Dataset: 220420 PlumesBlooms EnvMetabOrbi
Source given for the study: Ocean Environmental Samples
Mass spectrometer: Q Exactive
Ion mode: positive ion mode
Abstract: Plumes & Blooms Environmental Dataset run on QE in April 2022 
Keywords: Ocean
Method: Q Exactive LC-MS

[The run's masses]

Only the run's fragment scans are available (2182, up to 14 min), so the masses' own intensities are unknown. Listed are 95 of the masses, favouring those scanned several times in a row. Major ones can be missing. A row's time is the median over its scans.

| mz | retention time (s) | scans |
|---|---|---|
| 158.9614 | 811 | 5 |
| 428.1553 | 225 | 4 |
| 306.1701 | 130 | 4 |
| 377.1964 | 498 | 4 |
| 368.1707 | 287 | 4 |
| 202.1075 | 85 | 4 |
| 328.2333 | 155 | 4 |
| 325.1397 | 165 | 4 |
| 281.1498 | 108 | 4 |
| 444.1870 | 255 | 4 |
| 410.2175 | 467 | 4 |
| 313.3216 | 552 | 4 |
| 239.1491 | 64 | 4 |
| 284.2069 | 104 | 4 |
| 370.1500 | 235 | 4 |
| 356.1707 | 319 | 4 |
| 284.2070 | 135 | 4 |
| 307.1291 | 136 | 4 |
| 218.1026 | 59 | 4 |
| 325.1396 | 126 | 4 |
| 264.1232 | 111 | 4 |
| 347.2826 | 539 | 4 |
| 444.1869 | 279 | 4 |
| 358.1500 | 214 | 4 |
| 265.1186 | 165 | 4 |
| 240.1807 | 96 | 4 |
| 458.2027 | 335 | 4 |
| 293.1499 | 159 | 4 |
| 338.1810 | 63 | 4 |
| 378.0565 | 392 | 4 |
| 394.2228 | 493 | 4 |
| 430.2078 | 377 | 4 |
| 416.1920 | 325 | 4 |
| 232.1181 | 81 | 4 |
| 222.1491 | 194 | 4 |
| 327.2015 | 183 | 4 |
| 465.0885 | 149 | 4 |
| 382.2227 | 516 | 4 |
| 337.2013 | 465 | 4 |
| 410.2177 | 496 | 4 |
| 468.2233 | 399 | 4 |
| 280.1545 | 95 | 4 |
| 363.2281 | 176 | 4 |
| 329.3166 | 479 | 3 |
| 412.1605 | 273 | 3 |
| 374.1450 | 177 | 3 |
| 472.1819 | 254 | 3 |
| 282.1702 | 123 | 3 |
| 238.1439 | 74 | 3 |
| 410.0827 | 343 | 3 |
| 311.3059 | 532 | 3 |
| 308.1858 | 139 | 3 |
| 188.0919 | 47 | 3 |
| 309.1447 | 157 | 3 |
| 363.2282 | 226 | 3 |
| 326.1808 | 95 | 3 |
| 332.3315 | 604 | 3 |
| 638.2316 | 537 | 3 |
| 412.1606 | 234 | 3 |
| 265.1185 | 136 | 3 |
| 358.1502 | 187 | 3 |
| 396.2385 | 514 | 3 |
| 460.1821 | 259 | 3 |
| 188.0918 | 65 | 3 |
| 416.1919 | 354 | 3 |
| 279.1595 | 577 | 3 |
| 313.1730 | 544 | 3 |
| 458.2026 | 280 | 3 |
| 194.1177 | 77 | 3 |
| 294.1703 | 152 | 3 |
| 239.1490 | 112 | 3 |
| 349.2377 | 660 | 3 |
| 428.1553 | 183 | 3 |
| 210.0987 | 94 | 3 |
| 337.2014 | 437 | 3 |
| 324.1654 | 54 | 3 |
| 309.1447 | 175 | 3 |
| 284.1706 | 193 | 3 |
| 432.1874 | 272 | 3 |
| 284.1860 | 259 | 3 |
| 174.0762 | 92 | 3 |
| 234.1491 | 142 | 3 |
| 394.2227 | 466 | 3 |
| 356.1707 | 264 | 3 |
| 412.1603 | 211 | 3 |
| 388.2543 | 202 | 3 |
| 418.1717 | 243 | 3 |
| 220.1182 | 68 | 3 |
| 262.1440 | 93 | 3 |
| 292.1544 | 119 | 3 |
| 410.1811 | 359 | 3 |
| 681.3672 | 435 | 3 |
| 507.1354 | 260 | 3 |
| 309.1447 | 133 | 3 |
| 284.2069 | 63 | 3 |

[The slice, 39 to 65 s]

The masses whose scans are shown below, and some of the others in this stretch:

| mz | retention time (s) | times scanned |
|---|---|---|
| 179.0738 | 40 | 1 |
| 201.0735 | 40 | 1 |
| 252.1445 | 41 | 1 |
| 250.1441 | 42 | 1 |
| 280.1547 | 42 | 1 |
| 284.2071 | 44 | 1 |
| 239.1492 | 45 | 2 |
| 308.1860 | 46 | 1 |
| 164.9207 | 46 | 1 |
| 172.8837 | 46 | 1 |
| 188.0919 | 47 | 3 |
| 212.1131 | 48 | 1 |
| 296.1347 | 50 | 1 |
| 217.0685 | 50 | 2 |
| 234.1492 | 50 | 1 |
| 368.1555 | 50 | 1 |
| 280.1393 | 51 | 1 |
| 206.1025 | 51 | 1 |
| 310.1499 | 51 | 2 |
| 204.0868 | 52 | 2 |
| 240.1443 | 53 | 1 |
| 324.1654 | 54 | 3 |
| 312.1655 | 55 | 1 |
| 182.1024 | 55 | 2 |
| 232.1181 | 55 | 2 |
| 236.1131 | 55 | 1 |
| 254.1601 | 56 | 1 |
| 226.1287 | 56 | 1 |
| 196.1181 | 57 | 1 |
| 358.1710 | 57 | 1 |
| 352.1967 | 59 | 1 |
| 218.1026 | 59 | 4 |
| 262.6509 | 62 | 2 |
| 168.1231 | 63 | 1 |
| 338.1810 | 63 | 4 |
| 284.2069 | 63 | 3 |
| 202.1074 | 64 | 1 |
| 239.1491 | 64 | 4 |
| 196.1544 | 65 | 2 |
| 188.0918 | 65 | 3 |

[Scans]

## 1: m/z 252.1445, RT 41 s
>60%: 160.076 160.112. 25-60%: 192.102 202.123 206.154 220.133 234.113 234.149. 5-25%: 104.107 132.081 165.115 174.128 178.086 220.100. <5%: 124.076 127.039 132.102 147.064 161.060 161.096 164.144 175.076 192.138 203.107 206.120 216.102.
Best ion formula, uncertain: C10H22NO6+. This scan alone may not settle the call. Some main peaks are unassigned, so the spectrum may be mixed.

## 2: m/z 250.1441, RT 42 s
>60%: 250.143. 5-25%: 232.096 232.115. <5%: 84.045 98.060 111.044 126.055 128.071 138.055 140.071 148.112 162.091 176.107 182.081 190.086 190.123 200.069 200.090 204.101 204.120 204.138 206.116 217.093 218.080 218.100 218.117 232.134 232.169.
Precursor loses H2O to 232.134, C2H4O2 to 190.123. Small ions: 148.112 C10H14N+, 140.071 C7H10NO2+, 138.055 C7H8NO2+, 128.071 C6H10NO2+, 126.055 C6H8NO2+, 111.044 C6H7O2+, 98.060 C5H8NO+, 84.045 C4H6NO+. Formula: undetermined. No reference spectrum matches.

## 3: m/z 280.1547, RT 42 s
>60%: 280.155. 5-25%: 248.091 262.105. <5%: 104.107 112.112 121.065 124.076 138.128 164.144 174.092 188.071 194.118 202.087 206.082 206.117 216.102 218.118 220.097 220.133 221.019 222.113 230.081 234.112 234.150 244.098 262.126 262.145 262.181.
Best ion formula, uncertain: C15H22NO4+. This scan alone may not settle the call.

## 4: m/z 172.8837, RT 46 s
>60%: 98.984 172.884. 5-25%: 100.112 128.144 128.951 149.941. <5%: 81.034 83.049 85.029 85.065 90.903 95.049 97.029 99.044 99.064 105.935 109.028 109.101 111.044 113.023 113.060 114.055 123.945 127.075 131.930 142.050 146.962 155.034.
Formula: undetermined. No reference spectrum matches.

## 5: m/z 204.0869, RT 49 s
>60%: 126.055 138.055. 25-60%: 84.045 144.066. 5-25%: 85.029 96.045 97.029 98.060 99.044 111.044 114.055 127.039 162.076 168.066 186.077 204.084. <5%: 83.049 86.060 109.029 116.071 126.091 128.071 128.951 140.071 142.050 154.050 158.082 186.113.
The ion is C8H14NO5+. (p = 1.00).
Peaks:
  83.049 = C5H7O+
  84.045 = C4H6NO+
  85.029 = C4H5O2+
  96.045 = C5H6NO+
  97.029 = C5H5O2+
  98.060 = C5H8NO+
  99.044 = C5H7O2+
  109.029 = C6H5O2+
  111.044 = C6H7O2+ (loss of C2H7NO3)
  114.055 = C5H8NO2+ (loss of C3H6O3)
  126.055 = C6H8NO2+ (loss of C2H6O3)
  127.039 = C6H7O3+ (loss of C2H7NO2)
  138.055 = C7H8NO2+
  144.066 = C6H10NO3+ (loss of C2H4O2)
  158.082 = C7H12NO3+ (loss of CH2O2)
  162.076 = C6H12NO4+ (loss of C2H2O)
  168.066 = C8H10NO3+ (loss of 2 H2O)
  186.077 = C8H12NO4+ (loss of H2O)

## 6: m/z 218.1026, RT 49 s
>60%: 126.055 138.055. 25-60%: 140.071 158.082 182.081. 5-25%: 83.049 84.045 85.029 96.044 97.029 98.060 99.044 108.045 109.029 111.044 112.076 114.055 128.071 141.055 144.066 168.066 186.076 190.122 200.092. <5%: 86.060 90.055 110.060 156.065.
The ion is C9H16NO5+. (p = 1.00).
Peaks:
  83.049 = C5H7O+
  84.045 = C4H6NO+
  85.029 = C4H5O2+
  90.055 = C3H8NO2+
  96.044 = C5H6NO+
  97.029 = C5H5O2+
  98.060 = C5H8NO+
  99.044 = C5H7O2+
  108.045 = C6H6NO+
  109.029 = C6H5O2+
  111.044 = C6H7O2+
  112.076 = C6H10NO+
  114.055 = C5H8NO2+
  126.055 = C6H8NO2+ (loss of C3H8O3)
  128.071 = C6H10NO2+ (loss of C3H6O3)
  138.055 = C7H8NO2+
  140.071 = C7H10NO2+ (loss of C2H6O3)
  141.055 = C7H9O3+ (loss of C2H7NO2)
  144.066 = C6H10NO3+ (loss of C3H6O2)
  156.065 = C7H10NO3+ (loss of C2H6O2)
  158.082 = C7H12NO3+ (loss of C2H4O2)
  168.066 = C8H10NO3+
  182.081 = C9H12NO3+ (loss of 2 H2O)
  186.076 = C8H12NO4+ (loss of CH4O)
  200.092 = C9H14NO4+ (loss of H2O)

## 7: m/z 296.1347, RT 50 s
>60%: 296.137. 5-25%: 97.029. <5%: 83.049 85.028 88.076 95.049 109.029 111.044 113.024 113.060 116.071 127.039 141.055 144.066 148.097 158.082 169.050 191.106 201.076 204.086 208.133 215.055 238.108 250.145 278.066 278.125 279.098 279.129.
Precursor loses H2O to 278.125, C6H12O6 to 116.071. Small ions: 158.082 C7H12NO3+, 148.097 C6H14NO3+, 144.066 C6H10NO3+, 116.071 C5H10NO2+, 113.060 C6H9O2+, 95.049 C6H7O+, 88.076 C4H10NO+, 85.028 C4H5O2+, 83.049 C5H7O+. Formula: undetermined. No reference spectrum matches.

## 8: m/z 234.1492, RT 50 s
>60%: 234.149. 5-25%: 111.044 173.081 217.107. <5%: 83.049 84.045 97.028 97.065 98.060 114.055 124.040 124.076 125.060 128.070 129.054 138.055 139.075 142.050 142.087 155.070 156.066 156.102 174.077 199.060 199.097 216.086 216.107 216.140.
Best ion formula, uncertain: C14H20NO2+.

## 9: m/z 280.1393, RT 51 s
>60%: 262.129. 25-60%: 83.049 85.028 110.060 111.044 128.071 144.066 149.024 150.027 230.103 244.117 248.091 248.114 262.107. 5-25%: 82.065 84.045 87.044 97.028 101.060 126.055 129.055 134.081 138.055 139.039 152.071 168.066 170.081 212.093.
Best ion formula, uncertain: C11H22NO7+. (p = 0.89).
Structure candidates for C11H21NO7 [M+H]+, most likely first:
  COC1OC(C)C(NC(=O)C(O)CCO)C(O)C1O, p=29%
  CC(=O)NC1C(O)CC(C)(O)OC1C(O)C(O)CO, p=7%
  COC1C(O)OC(C)C(NC(=O)C(O)CCO)C1O, p=5%
  not listed, p=59%
Peaks:
  82.065 = C5H8N+
  83.049 = C5H7O+
  84.045 = C4H6NO+
  85.028 = C4H5O2+
  87.044 = C4H7O2+
  97.028 = C5H5O2+
  101.060 = C5H9O2+
  110.060 = C6H8NO+
  111.044 = C6H7O2+
  126.055 = C6H8NO2+
  128.071 = C6H10NO2+
  129.055 = C6H9O3+
  134.081 = C5H12NO3+
  138.055 = C7H8NO2+
  139.039 = C7H7O3+
  144.066 = C6H10NO3+
  149.024 = C8H5O3+
  152.071 = C8H10NO2+
  168.066 = C8H10NO3+
  170.081 = C8H12NO3+
  212.093 = C10H14NO4+
  230.103 = C10H16NO5+
  248.114 = C10H18NO6+ (loss of CH4O)
  262.129 = C11H20NO6+ (loss of H2O)

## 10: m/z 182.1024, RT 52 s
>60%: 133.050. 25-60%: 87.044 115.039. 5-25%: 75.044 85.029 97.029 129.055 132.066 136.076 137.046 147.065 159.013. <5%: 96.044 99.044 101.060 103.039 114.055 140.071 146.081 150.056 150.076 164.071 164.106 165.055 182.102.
Likely formula C6H12O5 ([M+NH4]+, ion C6H16NO5+). (p = 0.95).
Peaks:
  75.044 = C3H7O2+
  85.029 = C4H5O2+
  87.044 = C4H7O2+
  97.029 = C5H5O2+
  103.039 = C4H7O3+
  115.039 = C5H7O3+
  129.055 = C6H9O3+ (loss of 2 H2O + NH3)
  133.050 = C5H9O4+
  147.065 = C6H11O4+ (loss of H2O + NH3)
  182.102 = C6H16NO5+ (precursor)

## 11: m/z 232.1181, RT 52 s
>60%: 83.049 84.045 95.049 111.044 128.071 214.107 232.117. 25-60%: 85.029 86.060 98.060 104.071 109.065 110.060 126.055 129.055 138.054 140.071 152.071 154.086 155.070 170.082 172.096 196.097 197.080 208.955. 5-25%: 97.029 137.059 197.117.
The ion is C10H18NO5+. (p = 0.99).
Peaks:
  83.049 = C5H7O+
  84.045 = C4H6NO+
  85.029 = C4H5O2+
  86.060 = C4H8NO+
  95.049 = C6H7O+
  97.029 = C5H5O2+
  98.060 = C5H8NO+
  104.071 = C4H10NO2+
  109.065 = C7H9O+
  110.060 = C6H8NO+
  111.044 = C6H7O2+
  126.055 = C6H8NO2+
  128.071 = C6H10NO2+
  129.055 = C6H9O3+
  137.059 = C8H9O2+
  138.054 = C7H8NO2+
  140.071 = C7H10NO2+ (loss of C3H8O3)
  152.071 = C8H10NO2+
  154.086 = C8H12NO2+ (loss of C2H6O3)
  155.070 = C8H11O3+ (loss of C2H7NO2)
  170.082 = C8H12NO3+ (loss of C2H6O2)
  196.097 = C10H14NO3+ (loss of 2 H2O)
  197.080 = C10H13O4+ (loss of H2O + NH3)
  214.107 = C10H16NO4+ (loss of H2O)
  232.117 = C10H18NO5+ (precursor)

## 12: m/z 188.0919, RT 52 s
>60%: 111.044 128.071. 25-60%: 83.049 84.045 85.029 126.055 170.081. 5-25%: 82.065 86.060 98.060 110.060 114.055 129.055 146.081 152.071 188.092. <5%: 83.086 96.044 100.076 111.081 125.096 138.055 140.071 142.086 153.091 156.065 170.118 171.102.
The ion is C8H14NO4+. (p = 1.00). Class: Organooxygen compounds.
Peaks:
  82.065 = C5H8N+
  83.049 = C5H7O+
  84.045 = C4H6NO+
  85.029 = C4H5O2+
  86.060 = C4H8NO+
  96.044 = C5H6NO+ (loss of C3H8O3)
  98.060 = C5H8NO+ (loss of C3H6O3)
  100.076 = C5H10NO+ (loss of C3H4O3)
  110.060 = C6H8NO+ (loss of C2H6O3)
  111.044 = C6H7O2+ (loss of C2H7NO2)
  114.055 = C5H8NO2+ (loss of C3H6O2)
  126.055 = C6H8NO2+ (loss of C2H6O2)
  128.071 = C6H10NO2+ (loss of C2H4O2)
  129.055 = C6H9O3+ (loss of C2H5NO)
  146.081 = C6H12NO3+ (loss of C2H2O)
  152.071 = C8H10NO2+ (loss of 2 H2O)
  170.081 = C8H12NO3+ (loss of H2O)
  188.092 = C8H14NO4+ (precursor)

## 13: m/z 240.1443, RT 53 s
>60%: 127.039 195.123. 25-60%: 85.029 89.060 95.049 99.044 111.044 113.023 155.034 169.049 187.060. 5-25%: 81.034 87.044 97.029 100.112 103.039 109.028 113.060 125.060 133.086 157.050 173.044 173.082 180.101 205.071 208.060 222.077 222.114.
The ion is C9H22NO6+. This scan alone may not settle the call. (p = 0.94).
Peaks:
  81.034 = C5H5O+
  85.029 = C4H5O2+
  87.044 = C4H7O2+
  89.060 = C4H9O2+
  95.049 = C6H7O+
  97.029 = C5H5O2+
  99.044 = C5H7O2+
  103.039 = C4H7O3+
  109.028 = C6H5O2+
  111.044 = C6H7O2+
  113.023 = C5H5O3+
  113.060 = C6H9O2+
  125.060 = C7H9O2+
  127.039 = C6H7O3+
  133.086 = C6H13O3+
  173.082 = C8H13O4+
  195.123 = C8H19O5+ (loss of CH3NO)

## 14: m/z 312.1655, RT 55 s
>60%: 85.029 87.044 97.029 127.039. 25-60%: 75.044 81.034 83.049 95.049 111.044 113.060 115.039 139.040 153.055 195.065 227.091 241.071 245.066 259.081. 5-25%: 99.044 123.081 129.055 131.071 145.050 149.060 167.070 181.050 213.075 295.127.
Best ion formula, uncertain: C12H26NO8+. (p = 0.52).
Peaks:
  75.044 = C3H7O2+
  81.034 = C5H5O+
  83.049 = C5H7O+
  85.029 = C4H5O2+
  87.044 = C4H7O2+
  95.049 = C6H7O+
  97.029 = C5H5O2+
  99.044 = C5H7O2+
  111.044 = C6H7O2+
  113.060 = C6H9O2+
  115.039 = C5H7O3+
  123.081 = C8H11O+
  127.039 = C6H7O3+
  129.055 = C6H9O3+
  131.071 = C6H11O3+
  139.040 = C7H7O3+
  145.050 = C6H9O4+
  149.060 = C9H9O2+
  153.055 = C8H9O3+
  167.070 = C9H11O3+
  181.050 = C9H9O4+
  195.065 = C10H11O4+
  213.075 = C10H13O5+
  227.091 = C11H15O5+

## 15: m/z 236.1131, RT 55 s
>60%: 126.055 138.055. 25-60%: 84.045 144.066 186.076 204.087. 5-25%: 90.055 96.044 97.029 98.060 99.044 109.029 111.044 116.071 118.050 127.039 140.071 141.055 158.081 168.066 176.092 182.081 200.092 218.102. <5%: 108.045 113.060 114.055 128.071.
Likely Methyl 2-acetamido-2-deoxy-glucopyranoside, COC1OC(CO)C(O)C(O)C1NC(C)=O or a close isomer (C9H17NO6, [M+H]+). (p = 0.78). Class: Organooxygen compounds.
Peaks:
  84.045 = C4H6NO+
  90.055 = C3H8NO2+
  96.044 = C5H6NO+
  97.029 = C5H5O2+
  98.060 = C5H8NO+
  99.044 = C5H7O2+
  109.029 = C6H5O2+
  111.044 = C6H7O2+
  116.071 = C5H10NO2+
  118.050 = C4H8NO3+
  126.055 = C6H8NO2+
  127.039 = C6H7O3+
  138.055 = C7H8NO2+
  140.071 = C7H10NO2+
  141.055 = C7H9O3+
  144.066 = C6H10NO3+ (loss of C3H8O3)
  158.081 = C7H12NO3+ (loss of C2H6O3)
  168.066 = C8H10NO3+
  176.092 = C7H14NO4+ (loss of C2H4O2)
  182.081 = C9H12NO3+ (loss of 3 H2O)
  186.076 = C8H12NO4+
  200.092 = C9H14NO4+ (loss of 2 H2O)
  204.087 = C8H14NO5+ (loss of CH4O)
  218.102 = C9H16NO5+ (loss of H2O)

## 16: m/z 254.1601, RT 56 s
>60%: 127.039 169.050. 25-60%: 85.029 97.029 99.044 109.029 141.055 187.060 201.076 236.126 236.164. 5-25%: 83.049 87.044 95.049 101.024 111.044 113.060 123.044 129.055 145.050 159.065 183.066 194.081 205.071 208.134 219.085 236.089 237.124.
Best ion formula, uncertain: C10H24NO6+. The call may need more than this one scan. (p = 0.72).
Structure candidates for C10H20O6 [M+NH4]+, most likely first:
  O=CCOCCOCCOCCOCCO, p=16%
  OCCOCCOCCOCC1OCCO1 (in silico), p=6%
  not listed, p=78%
Peaks:
  83.049 = C5H7O+
  85.029 = C4H5O2+
  87.044 = C4H7O2+
  95.049 = C6H7O+
  97.029 = C5H5O2+
  99.044 = C5H7O2+
  101.024 = C4H5O3+
  109.029 = C6H5O2+
  111.044 = C6H7O2+
  113.060 = C6H9O2+
  123.044 = C7H7O2+
  127.039 = C6H7O3+
  129.055 = C6H9O3+
  141.055 = C7H9O3+
  159.065 = C7H11O4+

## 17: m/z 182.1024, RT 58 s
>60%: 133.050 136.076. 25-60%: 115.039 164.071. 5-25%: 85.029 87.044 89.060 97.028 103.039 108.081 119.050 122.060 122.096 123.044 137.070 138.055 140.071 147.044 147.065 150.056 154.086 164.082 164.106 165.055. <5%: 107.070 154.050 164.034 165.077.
Likely formula C6H12O5 ([M+NH4]+, ion C6H16NO5+).

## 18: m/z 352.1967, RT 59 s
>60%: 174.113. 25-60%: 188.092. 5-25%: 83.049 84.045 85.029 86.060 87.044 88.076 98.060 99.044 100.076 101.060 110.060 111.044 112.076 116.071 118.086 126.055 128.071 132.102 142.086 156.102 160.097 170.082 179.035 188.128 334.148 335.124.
The ion is C15H30NO8+. (p = 1.00). Class: Organooxygen compounds.
Peaks:
  83.049 = C5H7O+
  84.045 = C4H6NO+
  85.029 = C4H5O2+
  86.060 = C4H8NO+
  87.044 = C4H7O2+
  88.076 = C4H10NO+
  98.060 = C5H8NO+
  99.044 = C5H7O2+
  100.076 = C5H10NO+
  101.060 = C5H9O2+
  110.060 = C6H8NO+
  111.044 = C6H7O2+
  112.076 = C6H10NO+
  116.071 = C5H10NO2+
  118.086 = C5H12NO2+
  126.055 = C6H8NO2+
  128.071 = C6H10NO2+
  132.102 = C6H14NO2+
  142.086 = C7H12NO2+
  156.102 = C8H14NO2+
  160.097 = C7H14NO3+
  170.082 = C8H12NO3+
  174.113 = C8H16NO3+
  179.035 = C9H7O4+
  188.092 = C8H14NO4+
  188.128 = C9H18NO3+

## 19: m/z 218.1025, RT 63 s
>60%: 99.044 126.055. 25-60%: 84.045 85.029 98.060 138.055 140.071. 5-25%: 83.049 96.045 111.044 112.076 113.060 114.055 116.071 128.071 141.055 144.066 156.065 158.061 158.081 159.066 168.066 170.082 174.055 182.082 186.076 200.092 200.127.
Elutes with scan 15, and together they fit one molecule, C9H17NO6, as [M+H]+ there and [M+H-H2O]+ here. That would make the ion C9H16NO5+.
Peaks:
  83.049 = C5H7O+
  84.045 = C4H6NO+
  85.029 = C4H5O2+
  96.045 = C5H6NO+
  98.060 = C5H8NO+
  99.044 = C5H7O2+
  111.044 = C6H7O2+
  112.076 = C6H10NO+
  113.060 = C6H9O2+
  114.055 = C5H8NO2+
  116.071 = C5H10NO2+
  126.055 = C6H8NO2+ (loss of C3H8O3)
  128.071 = C6H10NO2+ (loss of C3H6O3)
  138.055 = C7H8NO2+
  140.071 = C7H10NO2+ (loss of C2H6O3)
  141.055 = C7H9O3+ (loss of C2H7NO2)
  144.066 = C6H10NO3+ (loss of C3H6O2)
  156.065 = C7H10NO3+ (loss of C2H6O2)
  158.081 = C7H12NO3+ (loss of C2H4O2)
  159.066 = C7H11O4+ (loss of C2H5NO)
  168.066 = C8H10NO3+
  170.082 = C8H12NO3+ (loss of CH4O2)
  182.082 = C9H12NO3+ (loss of 2 H2O)
  186.076 = C8H12NO4+ (loss of CH4O)
  200.092 = C9H14NO4+ (loss of H2O)

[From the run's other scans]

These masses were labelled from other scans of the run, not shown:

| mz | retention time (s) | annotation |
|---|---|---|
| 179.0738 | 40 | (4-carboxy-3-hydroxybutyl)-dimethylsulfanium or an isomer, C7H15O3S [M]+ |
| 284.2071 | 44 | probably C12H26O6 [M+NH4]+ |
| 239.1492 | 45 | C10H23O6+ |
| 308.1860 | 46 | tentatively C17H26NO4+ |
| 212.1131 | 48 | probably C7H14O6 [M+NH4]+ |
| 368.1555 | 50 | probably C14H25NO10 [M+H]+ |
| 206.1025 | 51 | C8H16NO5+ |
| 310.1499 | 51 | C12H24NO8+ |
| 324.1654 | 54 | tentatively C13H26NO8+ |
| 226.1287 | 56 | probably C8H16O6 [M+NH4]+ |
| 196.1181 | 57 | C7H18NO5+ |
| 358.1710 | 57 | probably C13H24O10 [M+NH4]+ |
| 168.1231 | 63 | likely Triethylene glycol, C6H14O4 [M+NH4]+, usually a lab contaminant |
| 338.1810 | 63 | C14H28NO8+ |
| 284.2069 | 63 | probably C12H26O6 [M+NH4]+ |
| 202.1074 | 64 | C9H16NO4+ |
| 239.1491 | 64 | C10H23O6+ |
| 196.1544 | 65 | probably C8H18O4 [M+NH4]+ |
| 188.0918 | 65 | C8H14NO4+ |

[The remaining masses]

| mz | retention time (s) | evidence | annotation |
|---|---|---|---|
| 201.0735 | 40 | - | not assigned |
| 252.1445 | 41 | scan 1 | tentatively C10H22NO6+ (the spectrum may be mixed) |
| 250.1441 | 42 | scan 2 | not assigned |
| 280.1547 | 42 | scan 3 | tentatively C15H22NO4+ |
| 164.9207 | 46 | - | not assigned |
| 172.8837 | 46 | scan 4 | not assigned |
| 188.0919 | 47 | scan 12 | C8H14NO4+ |
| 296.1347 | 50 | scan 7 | not assigned |
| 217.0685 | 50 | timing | probably [M+Na]+ of the molecule that gives 212.1131 (C7H14O6) |
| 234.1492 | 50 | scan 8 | tentatively C14H20NO2+ |
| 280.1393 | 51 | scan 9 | tentatively C11H22NO7+ |
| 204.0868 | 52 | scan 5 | C8H14NO5+ |
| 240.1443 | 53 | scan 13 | probably C9H22NO6+ |
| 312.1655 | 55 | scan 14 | tentatively C12H26NO8+ |
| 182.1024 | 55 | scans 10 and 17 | probably C6H12O5 [M+NH4]+ |
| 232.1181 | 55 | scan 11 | C10H18NO5+ |
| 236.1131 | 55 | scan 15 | likely Methyl 2-acetamido-2-deoxy-glucopyranoside or an isomer, C9H17NO6 [M+H]+ |
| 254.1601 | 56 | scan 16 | tentatively C10H24NO6+ |
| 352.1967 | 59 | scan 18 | C15H30NO8+ |
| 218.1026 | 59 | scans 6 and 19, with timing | probably [M+H-H2O]+ of the molecule that gives 236.1131 (likely Methyl 2-acetamido-2-deoxy-glucopyranoside or an isomer) |
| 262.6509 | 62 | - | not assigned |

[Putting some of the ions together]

- At 48 s, 2 masses probably come from one molecule, C7H14O6: 212.1131 [M+NH4]+ and 217.0685 [M+Na]+.
- At 55 s, 2 masses probably come from one molecule, likely Methyl 2-acetamido-2-deoxy-glucopyranoside or an isomer (C9H17NO6): 236.1131 [M+H]+ and 218.1026 [M+H-H2O]+.